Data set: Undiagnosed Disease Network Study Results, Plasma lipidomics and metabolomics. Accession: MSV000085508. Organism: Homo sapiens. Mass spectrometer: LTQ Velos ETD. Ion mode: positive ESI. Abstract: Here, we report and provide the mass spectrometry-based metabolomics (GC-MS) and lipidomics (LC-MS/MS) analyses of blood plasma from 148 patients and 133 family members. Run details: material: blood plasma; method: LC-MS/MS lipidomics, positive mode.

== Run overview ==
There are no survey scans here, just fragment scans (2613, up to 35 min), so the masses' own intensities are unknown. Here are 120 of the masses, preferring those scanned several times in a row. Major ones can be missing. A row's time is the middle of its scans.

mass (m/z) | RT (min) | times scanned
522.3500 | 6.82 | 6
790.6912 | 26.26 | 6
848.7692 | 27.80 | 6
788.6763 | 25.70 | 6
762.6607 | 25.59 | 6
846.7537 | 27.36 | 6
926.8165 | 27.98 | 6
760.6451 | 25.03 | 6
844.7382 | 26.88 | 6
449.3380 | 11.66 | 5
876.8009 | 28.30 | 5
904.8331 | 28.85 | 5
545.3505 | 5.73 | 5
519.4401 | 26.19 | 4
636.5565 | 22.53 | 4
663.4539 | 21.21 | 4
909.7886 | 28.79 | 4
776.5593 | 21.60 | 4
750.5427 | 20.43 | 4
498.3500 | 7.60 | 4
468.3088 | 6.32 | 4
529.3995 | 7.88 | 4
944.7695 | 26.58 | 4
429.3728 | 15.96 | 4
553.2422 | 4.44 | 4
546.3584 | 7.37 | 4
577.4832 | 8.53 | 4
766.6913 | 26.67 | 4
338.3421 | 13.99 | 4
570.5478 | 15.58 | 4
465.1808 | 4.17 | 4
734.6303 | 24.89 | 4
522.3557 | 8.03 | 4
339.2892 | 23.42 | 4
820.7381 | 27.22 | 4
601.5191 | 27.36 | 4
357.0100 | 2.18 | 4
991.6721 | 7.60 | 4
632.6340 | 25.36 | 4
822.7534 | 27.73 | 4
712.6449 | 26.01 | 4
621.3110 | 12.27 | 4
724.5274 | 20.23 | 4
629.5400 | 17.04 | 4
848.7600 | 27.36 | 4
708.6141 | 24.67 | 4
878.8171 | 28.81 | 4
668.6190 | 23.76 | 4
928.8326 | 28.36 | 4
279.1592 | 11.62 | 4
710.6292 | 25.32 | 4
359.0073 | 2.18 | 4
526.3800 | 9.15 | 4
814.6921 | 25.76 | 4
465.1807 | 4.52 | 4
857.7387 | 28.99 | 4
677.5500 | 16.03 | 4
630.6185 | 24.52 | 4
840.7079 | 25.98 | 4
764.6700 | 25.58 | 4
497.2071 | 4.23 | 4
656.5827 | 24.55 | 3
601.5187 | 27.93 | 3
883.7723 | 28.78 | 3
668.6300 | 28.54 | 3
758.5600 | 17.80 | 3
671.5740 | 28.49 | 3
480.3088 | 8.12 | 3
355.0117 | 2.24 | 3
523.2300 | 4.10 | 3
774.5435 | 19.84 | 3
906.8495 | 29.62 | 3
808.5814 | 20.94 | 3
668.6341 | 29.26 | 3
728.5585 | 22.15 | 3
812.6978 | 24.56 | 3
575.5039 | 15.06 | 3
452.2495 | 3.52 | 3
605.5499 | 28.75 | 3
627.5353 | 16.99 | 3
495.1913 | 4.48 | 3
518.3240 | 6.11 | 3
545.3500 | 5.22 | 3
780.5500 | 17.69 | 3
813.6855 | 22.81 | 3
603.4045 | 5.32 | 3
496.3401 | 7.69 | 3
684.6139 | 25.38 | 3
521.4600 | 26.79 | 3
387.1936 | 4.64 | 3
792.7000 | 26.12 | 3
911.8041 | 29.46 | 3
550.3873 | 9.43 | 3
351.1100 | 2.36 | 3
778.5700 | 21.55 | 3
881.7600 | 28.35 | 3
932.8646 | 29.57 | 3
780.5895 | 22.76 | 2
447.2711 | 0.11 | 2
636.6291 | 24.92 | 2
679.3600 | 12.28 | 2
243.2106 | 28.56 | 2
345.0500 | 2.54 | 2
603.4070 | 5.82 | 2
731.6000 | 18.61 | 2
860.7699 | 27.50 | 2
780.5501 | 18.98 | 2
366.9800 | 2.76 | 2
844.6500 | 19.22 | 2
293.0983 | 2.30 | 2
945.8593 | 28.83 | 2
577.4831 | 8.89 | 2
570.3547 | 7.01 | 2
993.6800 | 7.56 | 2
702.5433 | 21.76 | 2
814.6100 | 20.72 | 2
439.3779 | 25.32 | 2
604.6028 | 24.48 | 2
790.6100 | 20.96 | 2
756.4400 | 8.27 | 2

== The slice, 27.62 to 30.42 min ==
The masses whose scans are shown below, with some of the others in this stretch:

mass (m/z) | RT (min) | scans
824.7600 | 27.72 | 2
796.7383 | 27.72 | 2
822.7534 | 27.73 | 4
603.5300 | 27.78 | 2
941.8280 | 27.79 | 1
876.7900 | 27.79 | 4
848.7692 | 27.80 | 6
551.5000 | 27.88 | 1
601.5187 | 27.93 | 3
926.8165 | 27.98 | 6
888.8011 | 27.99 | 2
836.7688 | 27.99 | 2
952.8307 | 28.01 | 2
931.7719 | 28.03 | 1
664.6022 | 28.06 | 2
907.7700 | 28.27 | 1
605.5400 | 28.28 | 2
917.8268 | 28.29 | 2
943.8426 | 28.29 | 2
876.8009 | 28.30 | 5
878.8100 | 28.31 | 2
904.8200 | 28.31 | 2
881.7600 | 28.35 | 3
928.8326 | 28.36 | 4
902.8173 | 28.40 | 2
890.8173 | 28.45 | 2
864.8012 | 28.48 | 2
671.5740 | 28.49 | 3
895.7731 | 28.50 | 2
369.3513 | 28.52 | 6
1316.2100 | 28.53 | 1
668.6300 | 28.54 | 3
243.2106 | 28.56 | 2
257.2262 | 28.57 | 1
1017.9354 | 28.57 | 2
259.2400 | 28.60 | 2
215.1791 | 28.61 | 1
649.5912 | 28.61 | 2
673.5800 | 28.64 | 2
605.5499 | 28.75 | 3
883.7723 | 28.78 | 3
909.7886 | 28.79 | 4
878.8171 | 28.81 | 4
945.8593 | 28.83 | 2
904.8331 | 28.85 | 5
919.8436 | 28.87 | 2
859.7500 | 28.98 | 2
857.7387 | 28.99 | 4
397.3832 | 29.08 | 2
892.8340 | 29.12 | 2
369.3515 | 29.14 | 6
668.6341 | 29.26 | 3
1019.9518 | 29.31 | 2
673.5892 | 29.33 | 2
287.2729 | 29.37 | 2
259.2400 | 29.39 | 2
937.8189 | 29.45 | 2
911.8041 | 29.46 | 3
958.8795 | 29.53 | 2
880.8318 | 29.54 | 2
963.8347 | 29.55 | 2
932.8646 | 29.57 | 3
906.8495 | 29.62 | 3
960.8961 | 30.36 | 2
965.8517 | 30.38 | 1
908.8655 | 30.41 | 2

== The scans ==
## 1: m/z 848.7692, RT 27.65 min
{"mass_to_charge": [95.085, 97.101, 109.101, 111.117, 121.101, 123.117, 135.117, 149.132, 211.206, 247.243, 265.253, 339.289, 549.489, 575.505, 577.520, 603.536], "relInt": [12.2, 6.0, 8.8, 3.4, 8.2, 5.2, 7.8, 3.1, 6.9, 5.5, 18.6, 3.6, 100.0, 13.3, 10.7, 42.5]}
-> Level 3: TG 50:2 | C53H98O6 | [M+NH4]+.
Assigned peaks:
- 95.085 = C7H11+
- 97.101 = C7H13+
- 109.101 = C8H13+
- 121.101 = C9H13+
- 123.117 = C9H15+
- 135.117 = C10H15+
- 211.206 = C14H27O+
- 247.243 = C18H31+
- 265.253 = C18H33O+
- 549.489 = C35H65O4+
- 575.505 = C37H67O4+
- 577.520 = C37H69O4+
- 603.536 = C39H71O4+

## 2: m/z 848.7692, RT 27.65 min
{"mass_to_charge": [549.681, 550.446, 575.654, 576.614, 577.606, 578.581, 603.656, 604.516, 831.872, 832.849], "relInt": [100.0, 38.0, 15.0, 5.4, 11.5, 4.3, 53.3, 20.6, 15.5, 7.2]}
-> Tentative composition C53H102NO6+.

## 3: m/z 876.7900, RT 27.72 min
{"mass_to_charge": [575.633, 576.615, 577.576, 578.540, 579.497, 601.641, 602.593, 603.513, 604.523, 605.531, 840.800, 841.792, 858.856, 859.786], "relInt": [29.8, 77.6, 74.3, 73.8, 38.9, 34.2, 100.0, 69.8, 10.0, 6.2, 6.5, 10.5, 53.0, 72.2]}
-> Tentative composition C55H104NO6+. What was isolated is the M+2 isotope of that ion.

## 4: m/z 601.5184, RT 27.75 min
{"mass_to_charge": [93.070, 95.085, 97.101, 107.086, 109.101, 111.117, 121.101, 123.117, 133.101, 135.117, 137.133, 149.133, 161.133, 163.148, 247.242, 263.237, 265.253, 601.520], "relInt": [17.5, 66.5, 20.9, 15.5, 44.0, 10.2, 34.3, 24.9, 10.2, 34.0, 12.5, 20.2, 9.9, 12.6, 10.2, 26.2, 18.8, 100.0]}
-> Ion C39H69O4+, likely [M+H-H2O]+ of C39H70O5; structure open. Confidence 0.85.
Assigned peaks:
- 93.070 = C7H9+
- 95.085 = C7H11+
- 97.101 = C7H13+
- 107.086 = C8H11+
- 109.101 = C8H13+
- 111.117 = C8H15+
- 121.101 = C9H13+
- 123.117 = C9H15+
- 133.101 = C10H13+
- 135.117 = C10H15+
- 137.133 = C10H17+
- 149.133 = C11H17+
- 161.133 = C12H17+
- 163.148 = C12H19+
- 247.242 = C18H31+
- 263.237 = C18H31O+
- 265.253 = C18H33O+
- 601.520 = C39H69O4+ precursor

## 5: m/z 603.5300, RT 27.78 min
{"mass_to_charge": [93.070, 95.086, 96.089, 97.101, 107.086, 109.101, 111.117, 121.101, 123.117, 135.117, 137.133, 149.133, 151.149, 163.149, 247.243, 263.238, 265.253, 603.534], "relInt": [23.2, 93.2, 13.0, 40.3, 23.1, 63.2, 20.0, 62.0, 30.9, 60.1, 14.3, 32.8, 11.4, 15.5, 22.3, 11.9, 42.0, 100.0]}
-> Ion C39H71O4+, likely [M+H-H2O]+ of C39H72O5; structure open. Confidence 0.94.
Assigned peaks:
- 93.070 = C7H9+
- 95.086 = C7H11+
- 97.101 = C7H13+
- 107.086 = C8H11+
- 109.101 = C8H13+
- 111.117 = C8H15+
- 121.101 = C9H13+
- 123.117 = C9H15+
- 135.117 = C10H15+
- 137.133 = C10H17+
- 149.133 = C11H17+
- 151.149 = C11H19+
- 163.149 = C12H19+
- 247.243 = C18H31+
- 263.238 = C18H31O+
- 265.253 = C18H33O+
- 603.534 = C39H71O4+ precursor

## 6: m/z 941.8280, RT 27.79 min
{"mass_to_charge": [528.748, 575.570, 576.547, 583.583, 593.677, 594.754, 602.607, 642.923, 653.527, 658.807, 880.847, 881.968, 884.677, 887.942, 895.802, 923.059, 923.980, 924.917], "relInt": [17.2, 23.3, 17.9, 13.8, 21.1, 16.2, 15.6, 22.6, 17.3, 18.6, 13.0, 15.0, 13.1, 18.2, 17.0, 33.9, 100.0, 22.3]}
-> Tentative composition C59H109N2O6+. This ion alone may not settle the call.

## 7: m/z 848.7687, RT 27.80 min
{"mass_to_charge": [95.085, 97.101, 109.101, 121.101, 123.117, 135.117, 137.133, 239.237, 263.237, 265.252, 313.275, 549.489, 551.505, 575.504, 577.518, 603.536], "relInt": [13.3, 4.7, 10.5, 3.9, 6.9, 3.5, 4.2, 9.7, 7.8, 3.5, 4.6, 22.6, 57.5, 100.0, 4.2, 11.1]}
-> Level 3: TG 50:2 | C53H98O6 | [M+NH4]+.
Assigned peaks:
- 95.085 = C7H11+
- 97.101 = C7H13+
- 109.101 = C8H13+
- 123.117 = C9H15+
- 137.133 = C10H17+
- 239.237 = C16H31O+
- 263.237 = C18H31O+
- 313.275 = C19H37O3+
- 549.489 = C35H65O4+
- 551.505 = C35H67O4+
- 575.504 = C37H67O4+
- 577.518 = C37H69O4+
- 603.536 = C39H71O4+

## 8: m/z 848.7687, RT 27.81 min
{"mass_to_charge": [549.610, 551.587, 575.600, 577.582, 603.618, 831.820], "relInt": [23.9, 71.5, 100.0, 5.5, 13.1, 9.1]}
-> Tentative composition C53H102NO6+. This scan alone may not settle the call.

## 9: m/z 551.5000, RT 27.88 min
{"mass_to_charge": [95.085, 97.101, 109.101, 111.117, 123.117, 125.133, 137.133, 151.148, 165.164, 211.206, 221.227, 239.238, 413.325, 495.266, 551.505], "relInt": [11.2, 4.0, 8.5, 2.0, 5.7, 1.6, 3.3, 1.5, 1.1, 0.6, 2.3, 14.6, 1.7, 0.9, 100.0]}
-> Composition C35H67O4+; not identified further. Confidence 1.00. Likely class: Glycerolipids.
Assigned peaks:
- 95.085 = C7H11+
- 97.101 = C7H13+
- 109.101 = C8H13+
- 111.117 = C8H15+
- 123.117 = C9H15+
- 125.133 = C9H17+
- 137.133 = C10H17+
- 151.148 = C11H19+
- 165.164 = C12H21+
- 211.206 = C14H27O+
- 221.227 = C16H29+
- 239.238 = C16H31O+
- 551.505 = C35H67O4+ precursor

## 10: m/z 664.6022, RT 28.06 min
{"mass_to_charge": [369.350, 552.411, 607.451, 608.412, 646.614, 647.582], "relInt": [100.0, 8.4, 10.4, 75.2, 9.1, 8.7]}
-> Level 3: CE 18:3 | C45H74O2 | [M+NH4]+. The chain is known only by its carbons and double bonds.

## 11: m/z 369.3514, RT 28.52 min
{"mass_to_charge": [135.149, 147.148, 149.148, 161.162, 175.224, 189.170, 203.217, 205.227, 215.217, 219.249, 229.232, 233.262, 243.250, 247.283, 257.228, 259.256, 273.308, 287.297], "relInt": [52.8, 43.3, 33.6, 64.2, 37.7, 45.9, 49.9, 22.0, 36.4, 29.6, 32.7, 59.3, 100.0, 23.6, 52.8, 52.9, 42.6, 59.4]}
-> Composition C27H45+; not identified further. This scan alone may not settle the call. Much of the strong signal is not assigned to this ion.

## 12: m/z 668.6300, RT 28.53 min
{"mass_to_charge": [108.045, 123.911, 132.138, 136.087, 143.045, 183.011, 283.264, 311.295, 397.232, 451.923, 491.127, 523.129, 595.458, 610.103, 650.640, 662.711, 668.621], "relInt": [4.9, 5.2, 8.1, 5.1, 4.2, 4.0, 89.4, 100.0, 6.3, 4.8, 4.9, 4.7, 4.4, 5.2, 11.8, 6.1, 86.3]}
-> Small ions: 132.138 C7H18NO+. Candidate ion formulas, none certain: C45H82NO2+ 0.33; C40H82N3O4+ 0.10. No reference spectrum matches.

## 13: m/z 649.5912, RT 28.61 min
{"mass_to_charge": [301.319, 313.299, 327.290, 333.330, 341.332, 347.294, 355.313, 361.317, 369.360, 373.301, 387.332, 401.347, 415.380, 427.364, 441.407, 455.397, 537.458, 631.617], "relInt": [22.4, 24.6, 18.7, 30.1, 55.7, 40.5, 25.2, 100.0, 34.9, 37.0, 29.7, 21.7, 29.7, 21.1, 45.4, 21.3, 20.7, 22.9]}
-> Tentative composition C45H77O2+. This scan alone may not settle the call. Much of the strong signal is not assigned to this ion.

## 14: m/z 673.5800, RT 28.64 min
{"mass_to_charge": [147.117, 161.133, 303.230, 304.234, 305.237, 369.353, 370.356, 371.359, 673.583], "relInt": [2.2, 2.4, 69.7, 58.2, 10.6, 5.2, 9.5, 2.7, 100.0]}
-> A weak lead: CE 18:2, C45H76O2, [M+Na]+. What was isolated is the M+2 isotope of that ion. Confidence 0.51.

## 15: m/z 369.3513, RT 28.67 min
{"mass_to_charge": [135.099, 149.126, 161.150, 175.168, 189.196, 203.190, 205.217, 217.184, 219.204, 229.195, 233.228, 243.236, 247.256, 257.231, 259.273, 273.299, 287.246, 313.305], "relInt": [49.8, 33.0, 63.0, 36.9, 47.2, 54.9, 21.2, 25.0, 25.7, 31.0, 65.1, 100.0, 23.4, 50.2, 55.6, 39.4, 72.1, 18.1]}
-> Composition C27H45+; not identified further. This scan alone may not settle the call. Much of the strong signal is not assigned to this ion.

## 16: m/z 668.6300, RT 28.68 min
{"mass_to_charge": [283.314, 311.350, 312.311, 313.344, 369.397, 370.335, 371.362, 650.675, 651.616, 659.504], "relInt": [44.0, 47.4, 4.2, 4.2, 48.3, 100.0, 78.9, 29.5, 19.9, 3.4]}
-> Tentative composition C45H82NO2+. This scan alone may not settle the call. Much of the strong signal is not assigned to this ion.

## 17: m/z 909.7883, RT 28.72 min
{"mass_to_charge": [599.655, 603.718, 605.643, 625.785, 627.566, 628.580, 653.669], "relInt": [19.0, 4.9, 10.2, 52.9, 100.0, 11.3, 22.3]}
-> Ion C57H106NaO6+, likely [M+Na]+ of C57H106O6; structure open. Confidence 0.89. Likely class: Glycerolipids. This scan alone may not settle the call.
Assigned peaks:
- 627.566 = C40H76NaO3+

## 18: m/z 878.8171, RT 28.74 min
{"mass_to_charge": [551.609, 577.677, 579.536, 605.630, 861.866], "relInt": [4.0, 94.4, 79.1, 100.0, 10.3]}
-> Tentative composition C55H108NO6+.

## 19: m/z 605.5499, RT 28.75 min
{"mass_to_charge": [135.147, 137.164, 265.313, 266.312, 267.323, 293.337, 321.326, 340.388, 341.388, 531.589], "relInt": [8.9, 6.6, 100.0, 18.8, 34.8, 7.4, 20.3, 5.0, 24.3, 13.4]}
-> Composition C39H73O4+; not identified further. This scan alone may not settle the call.

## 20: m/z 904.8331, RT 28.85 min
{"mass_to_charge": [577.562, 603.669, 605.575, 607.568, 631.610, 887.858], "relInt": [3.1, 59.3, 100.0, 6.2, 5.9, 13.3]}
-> Elutes with scan 17, and the two masses fit one molecule, C57H106O6, as [M+Na]+ there and [M+NH4]+ here. That would make the ion C57H110NO6+.
Assigned peaks:
- 607.568 = C39H75O4+

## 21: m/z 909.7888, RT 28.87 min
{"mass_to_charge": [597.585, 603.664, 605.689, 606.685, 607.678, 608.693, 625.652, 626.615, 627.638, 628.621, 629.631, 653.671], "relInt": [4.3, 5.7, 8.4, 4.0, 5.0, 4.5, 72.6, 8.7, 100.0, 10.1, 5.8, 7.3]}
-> Composition C57H106NaO6+; not identified further. This scan alone may not settle the call.

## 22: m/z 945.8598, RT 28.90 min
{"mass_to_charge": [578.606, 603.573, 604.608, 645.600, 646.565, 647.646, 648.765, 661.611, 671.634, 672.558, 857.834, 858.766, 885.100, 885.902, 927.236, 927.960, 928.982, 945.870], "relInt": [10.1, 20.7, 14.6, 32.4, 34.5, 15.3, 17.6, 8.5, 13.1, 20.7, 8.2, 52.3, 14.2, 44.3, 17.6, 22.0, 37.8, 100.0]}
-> Tentative composition C59H113N2O6+. This ion alone may not settle the call.

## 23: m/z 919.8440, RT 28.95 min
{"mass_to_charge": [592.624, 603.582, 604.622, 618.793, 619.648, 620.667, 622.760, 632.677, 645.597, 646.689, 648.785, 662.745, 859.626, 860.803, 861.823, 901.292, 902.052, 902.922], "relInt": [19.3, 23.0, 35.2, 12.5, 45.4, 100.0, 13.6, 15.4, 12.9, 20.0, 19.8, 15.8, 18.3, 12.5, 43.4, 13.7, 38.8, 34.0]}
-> Tentative composition C57H111N2O6+. This ion alone may not settle the call. Confidence 0.51.
Assigned peaks:
- 603.582 = C39H75N2O2+
- 619.648 = C41H83N2O+
- 620.667 = C42H86NO+
- 645.597 = C41H77N2O3+
- 646.689 = C44H88NO+
- 860.803 = C55H106NO5+
- 861.823 = C56H109O5+

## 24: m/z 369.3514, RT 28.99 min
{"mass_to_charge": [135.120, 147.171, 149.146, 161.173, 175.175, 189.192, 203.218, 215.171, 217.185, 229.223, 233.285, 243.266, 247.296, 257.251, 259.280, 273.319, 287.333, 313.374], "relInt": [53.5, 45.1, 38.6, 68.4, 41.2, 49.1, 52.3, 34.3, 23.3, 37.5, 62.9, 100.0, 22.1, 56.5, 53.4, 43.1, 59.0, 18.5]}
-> Tentative composition C27H45+. This scan alone may not settle the call. Much of the strong signal is not assigned to this ion.

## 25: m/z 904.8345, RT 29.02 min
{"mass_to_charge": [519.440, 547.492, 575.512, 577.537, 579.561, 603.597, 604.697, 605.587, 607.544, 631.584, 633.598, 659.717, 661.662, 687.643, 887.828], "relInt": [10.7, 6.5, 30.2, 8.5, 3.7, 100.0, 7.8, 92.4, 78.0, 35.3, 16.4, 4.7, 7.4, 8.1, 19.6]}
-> This mass peaks at the same time as that of scan 17, and together they fit one molecule, C57H106O6, as [M+Na]+ there and [M+NH4]+ here. The ion is then C57H110NO6+.
Assigned peaks:
- 519.440 = C33H59O4+
- 547.492 = C32H67O6+
- 605.587 = C40H77O3+
- 631.584 = C38H79O6+
- 887.828 = C57H109NO5+•

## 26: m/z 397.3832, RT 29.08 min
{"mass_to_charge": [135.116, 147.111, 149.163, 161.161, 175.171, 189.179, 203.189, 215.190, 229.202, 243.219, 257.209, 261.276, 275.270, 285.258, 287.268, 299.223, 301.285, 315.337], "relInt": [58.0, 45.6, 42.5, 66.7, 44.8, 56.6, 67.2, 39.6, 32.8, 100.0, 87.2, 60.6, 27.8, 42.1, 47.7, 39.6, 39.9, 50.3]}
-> Tentative composition C29H49+. This scan alone may not settle the call. Much of the strong signal is not assigned to this ion.

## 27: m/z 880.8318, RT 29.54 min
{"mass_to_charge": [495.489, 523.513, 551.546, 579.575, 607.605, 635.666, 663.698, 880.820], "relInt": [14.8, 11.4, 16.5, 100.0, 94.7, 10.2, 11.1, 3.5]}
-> Ion C55H110NO6+, likely [M+NH4]+ of C55H106O6; structure open. Confidence 0.96.
Assigned peaks:
- 579.575 = C38H75O3+
- 607.605 = C40H79O3+
- 663.698 = C45H91O2+

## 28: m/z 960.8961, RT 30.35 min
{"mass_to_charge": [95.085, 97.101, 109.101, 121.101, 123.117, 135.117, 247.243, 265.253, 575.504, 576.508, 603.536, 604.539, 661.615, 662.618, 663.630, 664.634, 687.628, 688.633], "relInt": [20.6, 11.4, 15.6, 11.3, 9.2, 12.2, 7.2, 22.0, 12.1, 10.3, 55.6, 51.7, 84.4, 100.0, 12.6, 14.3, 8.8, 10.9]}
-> triacylglycerol; TG 58:2; C61H114O6; [M+NH4]+. Sum composition; the individual chains are not resolved.
Assigned peaks:
- 95.085 = C7H11+
- 97.101 = C7H13+
- 109.101 = C8H13+
- 121.101 = C9H13+
- 123.117 = C9H15+
- 135.117 = C10H15+
- 247.243 = C18H31+
- 265.253 = C18H33O+
- 575.504 = C37H67O4+
- 603.536 = C39H71O4+
- 661.615 = C43H81O4+
- 663.630 = C43H83O4+
- 687.628 = C45H83O4+
- 688.633 = C45H84O4+•

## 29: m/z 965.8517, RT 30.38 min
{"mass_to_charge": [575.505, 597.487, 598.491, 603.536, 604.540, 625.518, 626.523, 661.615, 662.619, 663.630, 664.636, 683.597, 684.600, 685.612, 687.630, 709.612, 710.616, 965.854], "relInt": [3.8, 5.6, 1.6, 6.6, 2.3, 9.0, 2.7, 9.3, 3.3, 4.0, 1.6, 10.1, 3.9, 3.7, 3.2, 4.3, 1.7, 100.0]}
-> Comes out with scan 28, and the two masses fit one molecule, C61H114O6, as [M+NH4]+ there and [M+Na]+ here. The ion is then C61H114NaO6+.
Assigned peaks:
- 575.505 = C37H67O4+
- 597.487 = C37H66NaO4+
- 625.518 = C39H70NaO4+
- 661.615 = C43H81O4+
- 709.612 = C45H82NaO4+
- 965.854 = C61H114NaO6+ precursor

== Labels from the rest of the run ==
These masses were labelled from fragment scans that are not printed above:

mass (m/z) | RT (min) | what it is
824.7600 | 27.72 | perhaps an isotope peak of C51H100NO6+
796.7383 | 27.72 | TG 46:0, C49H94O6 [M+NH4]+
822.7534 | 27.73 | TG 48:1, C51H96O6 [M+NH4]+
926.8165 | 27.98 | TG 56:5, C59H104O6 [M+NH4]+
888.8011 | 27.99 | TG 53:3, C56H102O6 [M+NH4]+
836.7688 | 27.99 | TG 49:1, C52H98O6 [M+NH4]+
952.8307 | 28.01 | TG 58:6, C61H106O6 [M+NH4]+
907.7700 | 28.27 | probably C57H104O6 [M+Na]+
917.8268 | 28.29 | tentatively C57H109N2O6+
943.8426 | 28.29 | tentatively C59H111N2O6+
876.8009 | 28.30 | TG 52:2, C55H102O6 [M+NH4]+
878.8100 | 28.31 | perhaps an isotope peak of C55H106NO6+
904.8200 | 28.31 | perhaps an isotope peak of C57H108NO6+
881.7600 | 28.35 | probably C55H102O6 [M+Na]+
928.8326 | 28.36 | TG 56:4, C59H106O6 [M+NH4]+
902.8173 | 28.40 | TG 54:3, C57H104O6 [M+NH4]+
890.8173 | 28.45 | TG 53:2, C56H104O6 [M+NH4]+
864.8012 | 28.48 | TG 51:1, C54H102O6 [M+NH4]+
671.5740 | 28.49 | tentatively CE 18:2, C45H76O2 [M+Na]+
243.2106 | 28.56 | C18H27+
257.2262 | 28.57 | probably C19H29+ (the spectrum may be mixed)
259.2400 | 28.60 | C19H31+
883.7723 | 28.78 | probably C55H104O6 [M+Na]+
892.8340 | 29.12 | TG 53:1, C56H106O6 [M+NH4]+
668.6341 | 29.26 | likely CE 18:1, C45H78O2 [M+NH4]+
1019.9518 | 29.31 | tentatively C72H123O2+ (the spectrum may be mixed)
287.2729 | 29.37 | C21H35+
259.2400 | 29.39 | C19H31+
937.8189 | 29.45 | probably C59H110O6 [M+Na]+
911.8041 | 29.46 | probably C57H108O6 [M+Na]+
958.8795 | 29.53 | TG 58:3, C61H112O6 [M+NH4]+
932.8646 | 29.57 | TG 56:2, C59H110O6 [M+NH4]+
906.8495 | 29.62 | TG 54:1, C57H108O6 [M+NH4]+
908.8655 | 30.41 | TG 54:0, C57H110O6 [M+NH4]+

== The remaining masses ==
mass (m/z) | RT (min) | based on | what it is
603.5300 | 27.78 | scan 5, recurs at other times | probably C39H72O5 [M+H-H2O]+ (perhaps background, or a peak's tail)
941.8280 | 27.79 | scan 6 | tentatively C59H109N2O6+
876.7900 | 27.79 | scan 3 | perhaps an isotope peak of C55H104NO6+
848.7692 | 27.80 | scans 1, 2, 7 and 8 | TG 50:2, C53H98O6 [M+NH4]+
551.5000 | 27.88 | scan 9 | C35H67O4+
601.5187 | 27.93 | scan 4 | probably C39H70O5 [M+H-H2O]+
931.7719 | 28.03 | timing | probably [M+Na]+ of the molecule that gives 926.8165 (TG 56:5)
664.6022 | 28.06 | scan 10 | CE 18:3, C45H74O2 [M+NH4]+
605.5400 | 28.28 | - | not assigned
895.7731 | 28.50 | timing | probably [M+Na]+ of the molecule that gives 890.8173 (TG 53:2)
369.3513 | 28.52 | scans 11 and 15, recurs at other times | probably C27H45+ (the spectrum may be mixed) (perhaps background, or a peak's tail)
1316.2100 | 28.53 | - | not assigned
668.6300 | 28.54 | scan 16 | tentatively C45H82NO2+ (the spectrum may be mixed)
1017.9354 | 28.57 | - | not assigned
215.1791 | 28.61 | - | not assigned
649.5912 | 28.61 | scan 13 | tentatively C45H77O2+ (the spectrum may be mixed)
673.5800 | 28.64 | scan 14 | perhaps an isotope peak of C45H76NaO2+
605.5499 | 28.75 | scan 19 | probably C39H73O4+
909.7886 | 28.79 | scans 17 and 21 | probably C57H106O6 [M+Na]+
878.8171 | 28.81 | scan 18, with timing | probably [M+NH4]+ of the molecule that gives 883.7723 (C55H104O6)
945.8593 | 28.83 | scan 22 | tentatively C59H113N2O6+
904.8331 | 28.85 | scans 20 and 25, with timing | probably [M+NH4]+ of the molecule that gives 909.7886 (C57H106O6)
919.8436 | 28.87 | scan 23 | tentatively C57H111N2O6+
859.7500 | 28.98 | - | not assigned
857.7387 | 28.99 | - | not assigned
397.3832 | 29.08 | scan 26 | tentatively C29H49+ (the spectrum may be mixed)
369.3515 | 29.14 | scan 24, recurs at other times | tentatively C27H45+ (the spectrum may be mixed) (perhaps background, or a peak's tail)
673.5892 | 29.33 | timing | probably [M+Na]+ of the molecule that gives 668.6341 (likely CE 18:1)
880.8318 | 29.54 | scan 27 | probably C55H106O6 [M+NH4]+
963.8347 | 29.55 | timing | probably [M+Na]+ of the molecule that gives 958.8795 (TG 58:3)
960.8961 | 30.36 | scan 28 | TG 58:2, C61H114O6 [M+NH4]+
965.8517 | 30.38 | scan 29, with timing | probably [M+Na]+ of the molecule that gives 960.8961 (TG 58:2)

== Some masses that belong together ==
- At 27.98 min, 2 masses probably come from one molecule, TG 56:5 (C59H104O6): 926.8165 [M+NH4]+ and 931.7719 [M+Na]+.
- At 28.45 min, 2 masses probably come from one molecule, TG 53:2 (C56H104O6): 890.8173 [M+NH4]+ and 895.7731 [M+Na]+.
- At 28.78 min, 2 masses probably come from one molecule, C55H104O6: 883.7723 [M+Na]+ and 878.8171 [M+NH4]+.
- At 28.79 min, 2 masses probably come from one molecule, C57H106O6: 909.7886 [M+Na]+ and 904.8331 [M+NH4]+.
- At 29.26 min, 2 masses probably come from one molecule, likely CE 18:1 (C45H78O2): 668.6341 [M+NH4]+ and 673.5892 [M+Na]+.
- At 29.53 min, 2 masses probably come from one molecule, TG 58:3 (C61H112O6): 958.8795 [M+NH4]+ and 963.8347 [M+Na]+.
- At 30.36 min, 2 masses probably come from one molecule, TG 58:2 (C61H114O6): 960.8961 [M+NH4]+ and 965.8517 [M+Na]+.